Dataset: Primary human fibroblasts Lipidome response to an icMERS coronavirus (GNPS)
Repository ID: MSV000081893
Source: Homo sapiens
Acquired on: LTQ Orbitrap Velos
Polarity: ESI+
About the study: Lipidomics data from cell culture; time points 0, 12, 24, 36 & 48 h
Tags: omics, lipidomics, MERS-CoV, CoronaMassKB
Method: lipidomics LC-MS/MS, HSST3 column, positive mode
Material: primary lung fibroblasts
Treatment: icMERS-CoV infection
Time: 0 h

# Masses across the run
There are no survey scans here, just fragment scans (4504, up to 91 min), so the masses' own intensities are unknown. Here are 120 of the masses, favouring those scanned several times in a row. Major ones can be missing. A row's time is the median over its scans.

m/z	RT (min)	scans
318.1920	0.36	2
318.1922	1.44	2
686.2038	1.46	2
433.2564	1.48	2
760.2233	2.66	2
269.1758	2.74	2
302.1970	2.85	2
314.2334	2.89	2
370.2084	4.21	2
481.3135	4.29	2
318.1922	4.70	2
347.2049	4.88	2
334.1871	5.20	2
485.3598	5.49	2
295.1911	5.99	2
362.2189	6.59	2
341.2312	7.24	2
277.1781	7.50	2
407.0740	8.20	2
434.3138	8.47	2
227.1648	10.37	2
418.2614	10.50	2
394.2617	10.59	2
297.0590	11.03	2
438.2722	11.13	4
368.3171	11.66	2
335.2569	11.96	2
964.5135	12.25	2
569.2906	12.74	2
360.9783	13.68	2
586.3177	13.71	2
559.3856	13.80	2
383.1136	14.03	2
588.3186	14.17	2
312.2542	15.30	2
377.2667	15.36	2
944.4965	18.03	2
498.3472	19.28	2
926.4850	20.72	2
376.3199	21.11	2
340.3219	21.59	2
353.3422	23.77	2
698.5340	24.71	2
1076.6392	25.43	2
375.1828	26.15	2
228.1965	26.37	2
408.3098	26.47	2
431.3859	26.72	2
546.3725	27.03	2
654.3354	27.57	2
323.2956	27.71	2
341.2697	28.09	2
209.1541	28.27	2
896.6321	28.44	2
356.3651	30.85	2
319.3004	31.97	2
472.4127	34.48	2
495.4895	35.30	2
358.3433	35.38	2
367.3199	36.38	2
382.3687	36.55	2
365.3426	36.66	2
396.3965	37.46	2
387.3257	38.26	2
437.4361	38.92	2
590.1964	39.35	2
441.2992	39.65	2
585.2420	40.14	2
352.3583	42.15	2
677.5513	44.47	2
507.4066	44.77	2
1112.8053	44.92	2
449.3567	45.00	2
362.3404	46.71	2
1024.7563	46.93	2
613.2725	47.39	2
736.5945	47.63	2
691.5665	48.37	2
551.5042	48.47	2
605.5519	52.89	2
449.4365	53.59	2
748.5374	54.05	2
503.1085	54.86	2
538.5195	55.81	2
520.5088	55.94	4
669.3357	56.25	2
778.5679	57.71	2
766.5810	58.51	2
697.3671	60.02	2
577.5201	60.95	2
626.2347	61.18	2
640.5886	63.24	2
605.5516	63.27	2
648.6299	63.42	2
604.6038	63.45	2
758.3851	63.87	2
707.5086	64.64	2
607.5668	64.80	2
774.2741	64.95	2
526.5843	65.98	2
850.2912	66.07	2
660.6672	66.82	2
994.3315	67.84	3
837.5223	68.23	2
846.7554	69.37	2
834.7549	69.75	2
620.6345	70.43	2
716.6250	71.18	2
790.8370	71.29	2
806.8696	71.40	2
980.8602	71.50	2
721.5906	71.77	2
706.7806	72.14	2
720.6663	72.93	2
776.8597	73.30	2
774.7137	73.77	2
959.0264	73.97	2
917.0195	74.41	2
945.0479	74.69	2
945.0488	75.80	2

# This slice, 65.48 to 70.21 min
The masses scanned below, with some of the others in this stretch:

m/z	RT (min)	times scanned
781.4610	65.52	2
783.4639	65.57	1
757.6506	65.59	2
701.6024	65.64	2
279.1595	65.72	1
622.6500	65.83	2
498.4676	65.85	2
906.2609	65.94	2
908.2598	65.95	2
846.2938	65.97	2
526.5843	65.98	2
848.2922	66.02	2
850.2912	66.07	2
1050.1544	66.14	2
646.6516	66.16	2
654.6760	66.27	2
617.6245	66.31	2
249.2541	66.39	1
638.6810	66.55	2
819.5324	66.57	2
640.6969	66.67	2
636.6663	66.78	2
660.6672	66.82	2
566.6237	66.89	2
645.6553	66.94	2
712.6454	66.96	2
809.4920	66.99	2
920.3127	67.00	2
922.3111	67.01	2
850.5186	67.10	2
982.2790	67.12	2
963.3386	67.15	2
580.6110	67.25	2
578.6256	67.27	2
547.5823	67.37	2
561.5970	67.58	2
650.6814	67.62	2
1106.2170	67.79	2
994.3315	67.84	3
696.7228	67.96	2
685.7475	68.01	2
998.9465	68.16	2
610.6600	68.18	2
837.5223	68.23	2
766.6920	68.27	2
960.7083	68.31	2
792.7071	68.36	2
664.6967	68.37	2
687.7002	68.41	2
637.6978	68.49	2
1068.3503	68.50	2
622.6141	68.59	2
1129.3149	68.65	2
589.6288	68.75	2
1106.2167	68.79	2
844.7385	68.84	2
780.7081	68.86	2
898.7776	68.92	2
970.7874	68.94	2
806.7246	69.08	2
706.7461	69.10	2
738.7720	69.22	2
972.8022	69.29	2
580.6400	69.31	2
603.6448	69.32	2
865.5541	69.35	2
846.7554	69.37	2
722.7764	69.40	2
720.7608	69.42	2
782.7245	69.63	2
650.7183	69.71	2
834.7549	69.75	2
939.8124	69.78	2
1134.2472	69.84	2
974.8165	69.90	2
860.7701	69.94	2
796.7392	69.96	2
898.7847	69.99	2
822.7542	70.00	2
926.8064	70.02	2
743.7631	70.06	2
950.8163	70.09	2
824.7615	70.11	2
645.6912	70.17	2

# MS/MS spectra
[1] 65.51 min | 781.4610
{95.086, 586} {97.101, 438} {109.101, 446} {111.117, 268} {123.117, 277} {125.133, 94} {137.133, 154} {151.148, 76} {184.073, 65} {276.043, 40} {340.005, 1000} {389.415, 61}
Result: Low-mass fragments fit 151.148 C11H19+, 137.133 C10H17+, 125.133 C9H17+, 123.117 C9H15+, 111.117 C8H15+, 109.101 C8H13+, 97.101 C7H13+, 95.086 C7H11+. No formula scored well. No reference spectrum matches.

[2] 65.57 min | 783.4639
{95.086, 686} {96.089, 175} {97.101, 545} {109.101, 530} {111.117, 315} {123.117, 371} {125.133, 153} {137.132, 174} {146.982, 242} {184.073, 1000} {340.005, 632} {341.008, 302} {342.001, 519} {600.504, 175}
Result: Low-mass fragments fit 137.132 C10H17+, 125.133 C9H17+, 123.117 C9H15+, 111.117 C8H15+, 109.101 C8H13+, 97.101 C7H13+, 95.086 C7H11+. No formula scored well. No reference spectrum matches.

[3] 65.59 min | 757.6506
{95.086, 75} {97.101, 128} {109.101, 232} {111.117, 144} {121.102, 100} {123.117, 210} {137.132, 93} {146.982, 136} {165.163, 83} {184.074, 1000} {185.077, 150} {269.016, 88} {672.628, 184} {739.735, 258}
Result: Low-mass fragments fit 137.132 C10H17+, 123.117 C9H15+, 121.102 C9H13+, 111.117 C8H15+, 109.101 C8H13+, 97.101 C7H13+, 95.086 C7H11+. No formula scored well. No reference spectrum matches.

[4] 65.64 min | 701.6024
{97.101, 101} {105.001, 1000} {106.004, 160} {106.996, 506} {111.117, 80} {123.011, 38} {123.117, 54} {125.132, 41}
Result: Low-mass fragments fit 123.117 C9H15+, 111.117 C8H15+, 97.101 C7H13+. No formula scored well. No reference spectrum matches.

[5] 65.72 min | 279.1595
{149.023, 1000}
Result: [M+H]+ of C16H22O4; a weak lead is Dibutyl phthalate, CCCCOC(=O)c1ccccc1C(=O)OCCCC or something close to it. Likely class: Benzene and substituted derivatives.
Peak formulas, by exact mass: 149.023 C8H5O3+

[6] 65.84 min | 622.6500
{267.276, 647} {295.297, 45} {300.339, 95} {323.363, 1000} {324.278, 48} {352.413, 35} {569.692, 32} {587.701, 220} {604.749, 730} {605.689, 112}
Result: Ion formula probably C41H84NO2+. A better scan would help confirm this.

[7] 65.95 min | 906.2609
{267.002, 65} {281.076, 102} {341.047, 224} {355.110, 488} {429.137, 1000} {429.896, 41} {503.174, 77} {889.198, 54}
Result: Likely siloxane background ion. A better scan would help confirm this.

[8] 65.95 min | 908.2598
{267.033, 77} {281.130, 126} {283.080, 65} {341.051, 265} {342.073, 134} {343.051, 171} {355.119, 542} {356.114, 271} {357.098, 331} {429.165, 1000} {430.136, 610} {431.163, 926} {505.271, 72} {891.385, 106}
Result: Likely siloxane background ion. A better scan would help confirm this.

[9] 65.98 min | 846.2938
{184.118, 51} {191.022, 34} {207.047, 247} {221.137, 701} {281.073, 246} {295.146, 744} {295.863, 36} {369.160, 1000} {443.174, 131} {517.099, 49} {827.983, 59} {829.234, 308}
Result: Likely siloxane background ion. A better scan would help confirm this.

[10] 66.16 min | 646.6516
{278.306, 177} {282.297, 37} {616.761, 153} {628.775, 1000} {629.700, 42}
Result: The ion is C43H84NO2+. A better scan would help confirm this. Much of the strong signal is not assigned to this ion.

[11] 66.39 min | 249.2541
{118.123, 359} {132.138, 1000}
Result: Low-mass fragments fit 132.138 C7H18NO+, 118.123 C6H16NO+. No formula scored well. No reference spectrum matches.

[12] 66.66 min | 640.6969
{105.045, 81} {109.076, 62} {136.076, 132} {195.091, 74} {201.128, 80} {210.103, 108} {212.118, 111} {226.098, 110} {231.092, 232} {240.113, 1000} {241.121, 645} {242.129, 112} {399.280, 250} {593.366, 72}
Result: Low-mass fragments fit 109.076 C6H9N2+, 105.045 C6H5N2+. No formula scored well. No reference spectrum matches.

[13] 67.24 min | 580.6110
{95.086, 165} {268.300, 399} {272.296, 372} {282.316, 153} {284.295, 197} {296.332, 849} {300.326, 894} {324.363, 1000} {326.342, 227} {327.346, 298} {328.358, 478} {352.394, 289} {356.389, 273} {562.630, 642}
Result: Likely inorganic or metal-containing ion. A better scan would help confirm this.

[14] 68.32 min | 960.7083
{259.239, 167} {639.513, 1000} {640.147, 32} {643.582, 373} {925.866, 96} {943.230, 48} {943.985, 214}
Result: Ion formula probably C63H94NO6+. A better scan would help confirm this.
Peak formulas, by exact mass: 643.582 C46H75O+ | 639.513 C45H67O2+

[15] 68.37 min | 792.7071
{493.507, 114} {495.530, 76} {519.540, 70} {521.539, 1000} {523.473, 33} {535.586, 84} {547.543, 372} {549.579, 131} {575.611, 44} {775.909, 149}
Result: Ion formula probably C49H94NO6+.

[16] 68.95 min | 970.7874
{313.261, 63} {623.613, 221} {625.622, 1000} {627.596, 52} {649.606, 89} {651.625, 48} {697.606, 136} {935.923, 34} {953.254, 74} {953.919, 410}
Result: Ion formula probably C63H104NO6+. A better scan would help confirm this.

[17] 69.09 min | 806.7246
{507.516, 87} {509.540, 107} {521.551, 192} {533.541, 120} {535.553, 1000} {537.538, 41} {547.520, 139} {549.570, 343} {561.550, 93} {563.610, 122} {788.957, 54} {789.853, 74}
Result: Ion formula probably C50H96NO6+.

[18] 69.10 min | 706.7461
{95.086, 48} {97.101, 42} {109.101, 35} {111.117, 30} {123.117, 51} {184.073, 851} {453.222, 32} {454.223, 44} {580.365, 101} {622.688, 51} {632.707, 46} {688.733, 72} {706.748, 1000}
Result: Low-mass fragments fit 123.117 C9H15+, 95.086 C7H11+. No formula scored well. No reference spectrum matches.

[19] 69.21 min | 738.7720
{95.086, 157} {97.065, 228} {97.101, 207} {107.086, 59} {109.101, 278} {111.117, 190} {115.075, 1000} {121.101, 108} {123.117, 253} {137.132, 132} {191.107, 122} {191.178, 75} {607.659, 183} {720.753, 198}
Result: Candidate ion formulas, none certain: C48H100NO3+ 0.57. Assuming C48H100NO3+: fragments: 137.132 C10H17+, 123.117 C9H15+, 121.101 C9H13+, 115.075 C6H11O2+, 111.117 C8H15+, 109.101 C8H13+, 107.086 C8H11+, 97.101 C7H13+, 97.065 C6H9O+, 95.086 C7H11+. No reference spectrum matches.

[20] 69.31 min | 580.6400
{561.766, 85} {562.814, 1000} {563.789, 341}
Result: Ion formula probably C39H82NO+.

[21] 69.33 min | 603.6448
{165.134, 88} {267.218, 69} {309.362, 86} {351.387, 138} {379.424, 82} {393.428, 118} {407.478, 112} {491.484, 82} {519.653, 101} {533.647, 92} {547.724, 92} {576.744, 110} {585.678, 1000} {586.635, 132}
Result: Ion formula probably C42H83O+. A better scan would help confirm this.

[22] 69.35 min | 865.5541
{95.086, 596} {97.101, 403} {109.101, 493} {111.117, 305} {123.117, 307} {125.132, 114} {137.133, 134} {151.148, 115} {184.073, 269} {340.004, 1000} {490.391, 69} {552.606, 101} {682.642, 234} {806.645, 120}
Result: Low-mass fragments fit 151.148 C11H19+, 137.133 C10H17+, 125.132 C9H17+, 123.117 C9H15+, 111.117 C8H15+, 109.101 C8H13+, 97.101 C7H13+, 95.086 C7H11+. No formula scored well. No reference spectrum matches.

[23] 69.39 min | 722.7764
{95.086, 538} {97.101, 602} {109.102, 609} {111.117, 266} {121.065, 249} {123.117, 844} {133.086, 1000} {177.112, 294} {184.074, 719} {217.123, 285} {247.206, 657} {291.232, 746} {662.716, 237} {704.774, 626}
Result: Low-mass fragments fit 133.086 C6H13O3+, 123.117 C9H15+, 111.117 C8H15+, 109.102 C8H13+, 97.101 C7H13+, 95.086 C7H11+. No formula scored well. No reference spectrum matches.

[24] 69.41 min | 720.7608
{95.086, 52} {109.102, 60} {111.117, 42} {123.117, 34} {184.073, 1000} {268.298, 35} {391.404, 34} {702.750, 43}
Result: Low-mass fragments fit 109.102 C8H13+, 95.086 C7H11+. No formula scored well. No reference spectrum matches.

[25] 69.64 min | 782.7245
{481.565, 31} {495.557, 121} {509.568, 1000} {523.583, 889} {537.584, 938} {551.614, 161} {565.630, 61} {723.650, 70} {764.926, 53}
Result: Ion formula probably C48H96NO6+.
Peak formulas, by exact mass: 723.650 C45H87O6+ (C3H9N lost) | 565.630 C39H81O+ | 551.614 C38H79O+ | 523.583 C36H75O+ | 509.568 C35H73O+

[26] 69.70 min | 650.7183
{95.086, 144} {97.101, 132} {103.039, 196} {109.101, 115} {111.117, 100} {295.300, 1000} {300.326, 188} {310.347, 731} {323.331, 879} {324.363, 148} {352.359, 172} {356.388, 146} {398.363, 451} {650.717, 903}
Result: Low-mass fragments fit 111.117 C8H15+, 109.101 C8H13+, 103.039 C4H7O3+, 97.101 C7H13+, 95.086 C7H11+. Candidate ion formulas, none certain: C44H92NO+ 0.36. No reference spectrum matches.

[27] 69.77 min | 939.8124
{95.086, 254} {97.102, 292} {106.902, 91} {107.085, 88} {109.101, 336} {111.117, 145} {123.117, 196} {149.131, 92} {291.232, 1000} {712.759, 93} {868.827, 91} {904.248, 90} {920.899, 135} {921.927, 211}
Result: Ion formula probably C59H107N2O6+. This ion alone may not settle the call.
Peak formulas, by exact mass: 291.232 C19H31O2+ | 123.117 C9H15+ | 111.117 C8H15+ | 109.101 C8H13+ | 107.085 C8H11+ | 97.102 C7H13+ | 95.086 C7H11+

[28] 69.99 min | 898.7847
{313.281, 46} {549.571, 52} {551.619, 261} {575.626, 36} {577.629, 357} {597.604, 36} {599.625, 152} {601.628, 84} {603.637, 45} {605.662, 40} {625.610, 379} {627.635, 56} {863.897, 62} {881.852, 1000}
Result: Ion formula probably C57H104NO6+.

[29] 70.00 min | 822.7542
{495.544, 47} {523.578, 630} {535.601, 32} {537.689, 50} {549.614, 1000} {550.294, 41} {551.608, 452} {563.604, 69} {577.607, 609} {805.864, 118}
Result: The ion is C51H100NO6+. A better scan would help confirm this.

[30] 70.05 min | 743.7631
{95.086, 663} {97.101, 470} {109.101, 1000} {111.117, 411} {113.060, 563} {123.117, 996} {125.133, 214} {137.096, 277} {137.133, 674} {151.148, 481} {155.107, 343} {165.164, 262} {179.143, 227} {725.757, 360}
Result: Candidate ion formulas, none certain: C51H99O2+ 0.85. The first would be C51H98O2 as [M+H]+. Assuming C51H99O2+: assigned ions: 725.757 C51H97O+, 179.143 C12H19O+, 165.164 C12H21+, 155.107 C9H15O2+, 151.148 C11H19+, 137.133 C10H17+, 137.096 C9H13O+, 125.133 C9H17+, 123.117 C9H15+, 113.060 C6H9O2+, 111.117 C8H15+, 109.101 C8H13+, 97.101 C7H13+, 95.086 C7H11+. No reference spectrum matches.

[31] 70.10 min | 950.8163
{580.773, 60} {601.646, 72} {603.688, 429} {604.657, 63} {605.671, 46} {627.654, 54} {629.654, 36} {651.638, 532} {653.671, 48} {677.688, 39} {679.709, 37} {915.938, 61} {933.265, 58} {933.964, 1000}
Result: Ion formula probably C61H108NO6+. Much of the strong signal is not assigned to this ion.

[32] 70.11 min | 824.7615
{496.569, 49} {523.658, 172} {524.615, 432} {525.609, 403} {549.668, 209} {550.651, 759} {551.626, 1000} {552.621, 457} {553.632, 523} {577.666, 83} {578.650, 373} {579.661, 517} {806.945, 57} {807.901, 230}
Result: Ion formula probably C51H100NO6+. What was isolated is the M+2 isotope of that ion.

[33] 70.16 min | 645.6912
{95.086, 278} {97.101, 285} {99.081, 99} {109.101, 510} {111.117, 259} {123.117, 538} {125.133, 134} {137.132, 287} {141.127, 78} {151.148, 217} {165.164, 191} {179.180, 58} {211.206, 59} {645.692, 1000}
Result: Candidate ion formulas, none certain: C45H89O+ 0.68. The first would be C45H88O as [M+H]+. Assuming C45H89O+: fragment formulas: 211.206 C14H27O+, 179.180 C13H23+, 165.164 C12H21+, 151.148 C11H19+, 141.127 C9H17O+, 137.132 C10H17+, 125.133 C9H17+, 123.117 C9H15+, 111.117 C8H15+, 109.101 C8H13+, 99.081 C6H11O+, 97.101 C7H13+, 95.086 C7H11+. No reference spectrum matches.

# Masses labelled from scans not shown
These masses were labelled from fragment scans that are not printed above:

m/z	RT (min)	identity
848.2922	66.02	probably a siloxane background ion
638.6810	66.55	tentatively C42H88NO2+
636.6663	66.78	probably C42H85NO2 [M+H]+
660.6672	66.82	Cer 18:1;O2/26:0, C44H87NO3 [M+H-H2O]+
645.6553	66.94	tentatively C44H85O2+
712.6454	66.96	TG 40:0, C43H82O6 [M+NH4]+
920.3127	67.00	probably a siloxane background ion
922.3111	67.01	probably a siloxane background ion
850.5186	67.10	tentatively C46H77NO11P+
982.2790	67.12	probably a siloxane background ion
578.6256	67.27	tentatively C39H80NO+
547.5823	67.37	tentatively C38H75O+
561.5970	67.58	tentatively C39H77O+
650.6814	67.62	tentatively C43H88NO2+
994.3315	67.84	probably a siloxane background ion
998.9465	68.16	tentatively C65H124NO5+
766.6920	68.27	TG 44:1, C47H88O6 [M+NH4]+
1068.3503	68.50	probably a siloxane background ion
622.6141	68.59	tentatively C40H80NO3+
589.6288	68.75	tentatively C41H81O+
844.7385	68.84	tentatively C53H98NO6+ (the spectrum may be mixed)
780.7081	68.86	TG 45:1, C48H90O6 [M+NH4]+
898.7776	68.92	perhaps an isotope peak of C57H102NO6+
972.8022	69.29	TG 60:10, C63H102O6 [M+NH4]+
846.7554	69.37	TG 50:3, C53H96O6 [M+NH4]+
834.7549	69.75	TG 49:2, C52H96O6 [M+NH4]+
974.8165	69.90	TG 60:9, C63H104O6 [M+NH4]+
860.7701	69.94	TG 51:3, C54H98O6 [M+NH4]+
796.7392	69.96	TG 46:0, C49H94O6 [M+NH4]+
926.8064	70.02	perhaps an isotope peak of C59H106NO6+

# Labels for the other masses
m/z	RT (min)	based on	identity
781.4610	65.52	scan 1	unassigned
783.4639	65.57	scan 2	unassigned
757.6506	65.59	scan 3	unassigned
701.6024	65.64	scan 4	unassigned
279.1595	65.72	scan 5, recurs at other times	tentatively Dibutyl phthalate or an isomer, C16H22O4 [M+H]+, usually a lab contaminant (perhaps background, or a peak's tail)
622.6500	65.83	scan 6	tentatively C41H84NO2+
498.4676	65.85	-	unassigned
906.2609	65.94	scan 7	probably a siloxane background ion
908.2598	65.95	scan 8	probably a siloxane background ion
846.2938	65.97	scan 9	probably a siloxane background ion
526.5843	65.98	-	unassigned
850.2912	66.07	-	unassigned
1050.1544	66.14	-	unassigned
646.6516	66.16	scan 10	probably C43H84NO2+ (the spectrum may be mixed)
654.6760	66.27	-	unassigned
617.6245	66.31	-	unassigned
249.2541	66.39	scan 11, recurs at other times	unassigned (perhaps background, or a peak's tail)
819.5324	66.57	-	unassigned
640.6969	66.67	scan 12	unassigned
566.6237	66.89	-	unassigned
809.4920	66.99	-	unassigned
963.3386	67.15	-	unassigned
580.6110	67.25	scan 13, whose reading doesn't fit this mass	unassigned
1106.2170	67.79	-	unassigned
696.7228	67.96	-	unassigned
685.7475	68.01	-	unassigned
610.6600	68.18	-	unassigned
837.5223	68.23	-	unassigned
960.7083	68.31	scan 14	tentatively C63H94NO6+
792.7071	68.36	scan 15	tentatively C49H94NO6+
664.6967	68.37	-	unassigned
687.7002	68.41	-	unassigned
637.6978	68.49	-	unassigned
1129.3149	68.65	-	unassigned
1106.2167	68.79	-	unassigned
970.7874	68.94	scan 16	tentatively C63H104NO6+
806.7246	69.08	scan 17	tentatively C50H96NO6+
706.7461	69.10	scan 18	unassigned
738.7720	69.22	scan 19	unassigned
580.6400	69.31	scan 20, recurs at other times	tentatively C39H82NO+ (perhaps background, or a peak's tail)
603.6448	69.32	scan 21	tentatively C42H83O+
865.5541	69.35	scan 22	unassigned
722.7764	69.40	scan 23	unassigned
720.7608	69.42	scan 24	unassigned
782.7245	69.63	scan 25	tentatively C48H96NO6+
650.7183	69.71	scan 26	unassigned
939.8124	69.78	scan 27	tentatively C59H107N2O6+
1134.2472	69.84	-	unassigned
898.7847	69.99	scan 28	tentatively C57H104NO6+
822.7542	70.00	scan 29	probably C51H100NO6+
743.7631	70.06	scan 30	unassigned
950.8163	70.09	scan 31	tentatively C61H108NO6+ (the spectrum may be mixed)
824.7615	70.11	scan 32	perhaps an isotope peak of C51H100NO6+
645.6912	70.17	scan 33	unassigned